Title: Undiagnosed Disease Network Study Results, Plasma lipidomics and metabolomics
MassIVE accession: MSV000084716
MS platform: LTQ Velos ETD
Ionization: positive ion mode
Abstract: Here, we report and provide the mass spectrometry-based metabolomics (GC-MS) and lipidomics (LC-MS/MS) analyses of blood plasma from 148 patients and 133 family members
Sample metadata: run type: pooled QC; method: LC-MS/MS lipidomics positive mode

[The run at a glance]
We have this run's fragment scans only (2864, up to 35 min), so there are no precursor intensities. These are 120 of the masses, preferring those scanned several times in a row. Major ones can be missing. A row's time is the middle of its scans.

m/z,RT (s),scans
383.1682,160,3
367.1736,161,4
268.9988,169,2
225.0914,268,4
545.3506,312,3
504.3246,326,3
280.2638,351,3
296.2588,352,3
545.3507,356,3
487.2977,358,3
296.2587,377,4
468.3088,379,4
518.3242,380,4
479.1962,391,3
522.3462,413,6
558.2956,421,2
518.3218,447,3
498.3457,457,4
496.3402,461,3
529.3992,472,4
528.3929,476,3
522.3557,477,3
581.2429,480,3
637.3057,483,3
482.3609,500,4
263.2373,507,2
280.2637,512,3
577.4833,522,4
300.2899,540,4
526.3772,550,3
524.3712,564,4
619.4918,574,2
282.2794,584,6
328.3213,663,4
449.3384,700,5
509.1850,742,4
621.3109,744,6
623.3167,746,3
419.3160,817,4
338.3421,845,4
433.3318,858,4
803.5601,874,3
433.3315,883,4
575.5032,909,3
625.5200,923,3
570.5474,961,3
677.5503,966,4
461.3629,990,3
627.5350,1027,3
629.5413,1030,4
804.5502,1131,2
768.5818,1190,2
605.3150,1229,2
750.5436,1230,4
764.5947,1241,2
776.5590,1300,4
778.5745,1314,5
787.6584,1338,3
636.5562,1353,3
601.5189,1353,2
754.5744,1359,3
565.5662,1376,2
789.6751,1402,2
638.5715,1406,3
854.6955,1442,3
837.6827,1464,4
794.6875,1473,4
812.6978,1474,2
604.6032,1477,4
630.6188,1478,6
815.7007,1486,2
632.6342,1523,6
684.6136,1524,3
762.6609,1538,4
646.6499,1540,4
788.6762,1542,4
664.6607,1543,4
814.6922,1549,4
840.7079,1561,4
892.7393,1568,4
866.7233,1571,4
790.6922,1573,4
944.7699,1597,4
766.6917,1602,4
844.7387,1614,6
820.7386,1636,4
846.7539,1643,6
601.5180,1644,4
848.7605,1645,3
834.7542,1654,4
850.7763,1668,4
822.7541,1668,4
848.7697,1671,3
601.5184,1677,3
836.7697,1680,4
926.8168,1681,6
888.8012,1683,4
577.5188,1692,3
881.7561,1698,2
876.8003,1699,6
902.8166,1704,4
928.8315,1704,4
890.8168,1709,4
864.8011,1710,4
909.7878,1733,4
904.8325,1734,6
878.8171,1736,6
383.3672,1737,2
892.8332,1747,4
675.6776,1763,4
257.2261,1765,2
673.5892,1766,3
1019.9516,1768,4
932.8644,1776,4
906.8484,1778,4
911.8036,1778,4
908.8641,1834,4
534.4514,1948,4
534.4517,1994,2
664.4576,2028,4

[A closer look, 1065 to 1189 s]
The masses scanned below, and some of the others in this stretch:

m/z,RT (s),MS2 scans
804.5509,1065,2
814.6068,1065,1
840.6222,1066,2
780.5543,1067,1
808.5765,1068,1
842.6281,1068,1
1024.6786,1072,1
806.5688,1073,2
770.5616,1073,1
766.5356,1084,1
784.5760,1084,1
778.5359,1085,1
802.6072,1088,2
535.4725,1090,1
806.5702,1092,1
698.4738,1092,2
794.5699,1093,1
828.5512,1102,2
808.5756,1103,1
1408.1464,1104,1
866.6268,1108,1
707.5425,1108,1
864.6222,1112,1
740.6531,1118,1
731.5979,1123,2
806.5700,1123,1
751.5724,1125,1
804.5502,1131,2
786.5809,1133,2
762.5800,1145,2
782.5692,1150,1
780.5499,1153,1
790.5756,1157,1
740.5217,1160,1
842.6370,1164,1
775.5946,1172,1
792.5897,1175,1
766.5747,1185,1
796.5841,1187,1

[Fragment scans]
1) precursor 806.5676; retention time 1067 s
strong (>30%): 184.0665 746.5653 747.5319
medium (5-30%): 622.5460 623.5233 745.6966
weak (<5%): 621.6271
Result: Tentative composition C46H81NO8P+. This scan alone may not settle the call.

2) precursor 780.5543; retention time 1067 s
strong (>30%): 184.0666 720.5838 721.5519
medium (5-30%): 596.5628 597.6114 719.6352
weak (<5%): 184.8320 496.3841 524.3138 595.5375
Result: Tentative composition C44H79NO8P+. This scan alone may not settle the call.

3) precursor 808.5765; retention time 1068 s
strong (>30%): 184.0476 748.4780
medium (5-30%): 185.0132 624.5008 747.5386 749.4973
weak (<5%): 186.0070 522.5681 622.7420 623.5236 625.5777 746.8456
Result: Tentative composition C46H81NO8P+. What was isolated is the M+2 isotope of that ion.

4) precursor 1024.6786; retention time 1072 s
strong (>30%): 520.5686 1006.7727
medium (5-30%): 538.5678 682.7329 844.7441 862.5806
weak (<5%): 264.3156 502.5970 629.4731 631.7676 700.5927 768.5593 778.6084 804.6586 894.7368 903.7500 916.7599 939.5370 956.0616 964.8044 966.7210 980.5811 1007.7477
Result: Tentative composition C52H98NO18+. This scan alone may not settle the call. Much of the strong signal is not assigned to this ion.

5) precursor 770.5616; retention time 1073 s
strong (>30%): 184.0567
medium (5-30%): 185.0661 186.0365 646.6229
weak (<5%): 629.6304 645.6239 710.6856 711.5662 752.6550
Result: Tentative composition C43H79NO8P+. What was isolated is the M+2 isotope of that ion.

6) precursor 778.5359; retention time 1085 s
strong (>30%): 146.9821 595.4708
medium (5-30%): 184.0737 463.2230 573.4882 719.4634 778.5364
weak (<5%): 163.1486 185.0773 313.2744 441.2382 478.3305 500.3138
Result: Tentative composition C42H78NNaO8P+. (p = 0.51). Likely class: Glycerophospholipids.
Peaks: 146.9821 C2H5NaO4P+; 463.2230 C23H37NaO6P+; 573.4882 C37H65O4+; 719.4634 C39H69NaO8P+; 778.5364 precursor

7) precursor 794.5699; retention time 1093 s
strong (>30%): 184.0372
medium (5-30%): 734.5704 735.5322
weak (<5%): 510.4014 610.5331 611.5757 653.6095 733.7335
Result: Likely formula C45H80NO8P ([M+H]+, ion C45H81NO8P+). (p = 0.90). Likely class: Glycerophospholipids.
Peaks: 184.0372 C4H11NO5P+; 735.5322 C43H76O7P+

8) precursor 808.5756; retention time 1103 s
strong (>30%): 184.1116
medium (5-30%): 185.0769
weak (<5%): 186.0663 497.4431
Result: Tentatively the lipid PC 38:6 (C46H80NO8P, [M+H]+). What was isolated is the M+2 isotope of that ion. (p = 0.59)

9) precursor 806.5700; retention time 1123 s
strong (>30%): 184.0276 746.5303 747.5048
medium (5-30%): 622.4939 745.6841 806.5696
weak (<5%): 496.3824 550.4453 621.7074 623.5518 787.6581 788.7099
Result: Tentative composition C46H81NO8P+. This scan alone may not settle the call.

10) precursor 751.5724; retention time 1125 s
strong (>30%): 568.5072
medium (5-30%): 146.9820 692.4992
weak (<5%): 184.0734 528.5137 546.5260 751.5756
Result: [M+Na]+ of SM 36:2;O2, C41H81N2O6P. (p = 0.99).
Peaks: 146.9820 C2H5NaO4P+; 692.4992 C38H72NNaO6P+; 751.5756 precursor

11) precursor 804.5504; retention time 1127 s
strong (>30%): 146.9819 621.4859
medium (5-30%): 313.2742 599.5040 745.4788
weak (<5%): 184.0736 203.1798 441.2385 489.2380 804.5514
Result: Likely formula C44H80NO8P ([M+Na]+, ion C44H80NNaO8P+). (p = 0.95). Likely class: Glycerophospholipids.
Peaks: 146.9819 C2H5NaO4P+; 313.2742 C19H37O3+; 489.2380 C25H39NaO6P+; 599.5040 C39H67O4+; 745.4788 C41H71NaO8P+; 804.5514 precursor

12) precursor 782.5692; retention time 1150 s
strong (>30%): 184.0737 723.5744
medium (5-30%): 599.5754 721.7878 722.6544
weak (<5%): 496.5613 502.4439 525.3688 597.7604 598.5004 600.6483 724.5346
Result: Ion formula C44H81NO8P+; adduct and structure open.

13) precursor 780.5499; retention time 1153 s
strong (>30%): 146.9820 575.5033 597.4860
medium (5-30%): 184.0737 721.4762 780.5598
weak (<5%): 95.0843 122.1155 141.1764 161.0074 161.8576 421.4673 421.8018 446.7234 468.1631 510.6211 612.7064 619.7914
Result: Likely formula C42H80NO8P ([M+Na]+, ion C42H80NNaO8P+). (p = 0.82). Likely class: Glycerophospholipids.
Peaks: 146.9820 C2H5NaO4P+; 721.4762 C39H71NaO8P+; 780.5598 precursor

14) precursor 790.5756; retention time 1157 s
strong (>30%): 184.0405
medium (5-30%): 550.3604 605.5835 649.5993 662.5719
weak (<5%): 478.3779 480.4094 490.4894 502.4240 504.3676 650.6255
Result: Tentative composition C46H81NO7P+. This scan alone may not settle the call.

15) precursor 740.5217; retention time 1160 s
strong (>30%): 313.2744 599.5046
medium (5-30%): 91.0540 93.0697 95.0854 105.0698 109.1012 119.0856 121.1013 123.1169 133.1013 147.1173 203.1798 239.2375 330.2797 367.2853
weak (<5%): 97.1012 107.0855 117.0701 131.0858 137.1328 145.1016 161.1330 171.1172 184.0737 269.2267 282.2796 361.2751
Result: phosphatidylethanolamine; PE 36:4; C41H74NO8P; [M+H]+. Only the total of carbons and double bonds is known.
Peaks: 91.0540 C7H7+; 93.0697 C7H9+; 95.0854 C7H11+; 105.0698 C8H9+; 107.0855 C8H11+; 109.1012 C8H13+; 117.0701 C9H9+; 119.0856 C9H11+; 121.1013 C9H13+; 123.1169 C9H15+; 131.0858 C10H11+; 133.1013 C10H13+; 147.1173 C11H15+; 203.1798 C15H23+; 239.2375 C16H31O+; 269.2267 C20H29+; 313.2744 C19H37O3+; 330.2797 C22H36NO+; 367.2853 C22H39O4+; 599.5046 C39H67O4+

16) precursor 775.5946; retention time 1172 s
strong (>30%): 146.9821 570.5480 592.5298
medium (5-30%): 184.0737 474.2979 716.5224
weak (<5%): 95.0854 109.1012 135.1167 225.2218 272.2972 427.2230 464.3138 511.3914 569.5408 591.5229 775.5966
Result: Tentative composition C42H84N2O8P+. This scan alone may not settle the call. (p = 0.77).
Peaks: 184.0737 C5H15NO4P+; 474.2979 C24H45NO6P+; 570.5480 C35H72NO4+; 592.5298 C37H70NO4+; 716.5224 C39H75NO8P+; 775.5966 precursor

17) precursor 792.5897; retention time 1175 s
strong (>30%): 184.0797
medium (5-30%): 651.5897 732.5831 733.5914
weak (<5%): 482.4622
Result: Tentative composition C46H83NO7P+.

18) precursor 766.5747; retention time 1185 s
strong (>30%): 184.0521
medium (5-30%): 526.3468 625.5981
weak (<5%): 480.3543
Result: Likely the lipid PC 36:3 (C44H82NO8P, [M+H-H2O]+). (p = 0.78)

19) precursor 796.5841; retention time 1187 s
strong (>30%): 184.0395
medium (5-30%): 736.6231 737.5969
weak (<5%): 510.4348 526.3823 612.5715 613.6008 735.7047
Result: Likely the lipid PE 40:4 (C45H82NO8P, [M+H]+). This scan alone may not settle the call. (p = 0.77).
Peaks: 184.0395 C11H6NO2+

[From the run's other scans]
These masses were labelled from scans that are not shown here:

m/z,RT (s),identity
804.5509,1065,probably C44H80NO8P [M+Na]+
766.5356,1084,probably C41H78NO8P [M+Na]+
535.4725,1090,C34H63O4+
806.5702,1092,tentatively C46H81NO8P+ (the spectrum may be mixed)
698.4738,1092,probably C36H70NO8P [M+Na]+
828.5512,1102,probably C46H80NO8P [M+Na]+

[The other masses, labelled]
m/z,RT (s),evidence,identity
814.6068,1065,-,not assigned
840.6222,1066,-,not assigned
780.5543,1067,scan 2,tentatively C44H79NO8P+
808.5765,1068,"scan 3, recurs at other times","perhaps an isotope peak of C46H81NO8P+ (perhaps background, or a peak's tail)"
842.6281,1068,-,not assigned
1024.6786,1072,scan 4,tentatively C52H98NO18+ (the spectrum may be mixed)
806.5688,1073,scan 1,tentatively C46H81NO8P+
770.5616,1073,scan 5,perhaps an isotope peak of C43H79NO8P+
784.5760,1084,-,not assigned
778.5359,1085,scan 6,tentatively C42H78NNaO8P+
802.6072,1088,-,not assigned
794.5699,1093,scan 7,probably C45H80NO8P [M+H]+
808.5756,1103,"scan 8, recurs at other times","perhaps an isotope peak of C46H81NO8P+ (perhaps background, or a peak's tail)"
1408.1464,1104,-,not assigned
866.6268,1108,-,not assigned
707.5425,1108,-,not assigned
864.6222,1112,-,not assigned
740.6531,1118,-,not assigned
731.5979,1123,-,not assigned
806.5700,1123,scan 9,tentatively C46H81NO8P+
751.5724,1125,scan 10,"SM 36:2;O2, C41H81N2O6P [M+Na]+"
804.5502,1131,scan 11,probably C44H80NO8P [M+Na]+
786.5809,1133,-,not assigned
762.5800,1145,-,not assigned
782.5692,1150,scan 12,probably C44H81NO8P+
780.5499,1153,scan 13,probably C42H80NO8P [M+Na]+
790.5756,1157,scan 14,tentatively C46H81NO7P+
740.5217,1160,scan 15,"PE 36:4, C41H74NO8P [M+H]+"
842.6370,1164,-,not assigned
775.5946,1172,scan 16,tentatively C42H84N2O8P+
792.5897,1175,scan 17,tentatively C46H83NO7P+
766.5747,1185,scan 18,"likely PC 36:3, C44H82NO8P [M+H-H2O]+"
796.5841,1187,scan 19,"likely PE 40:4, C45H82NO8P [M+H]+"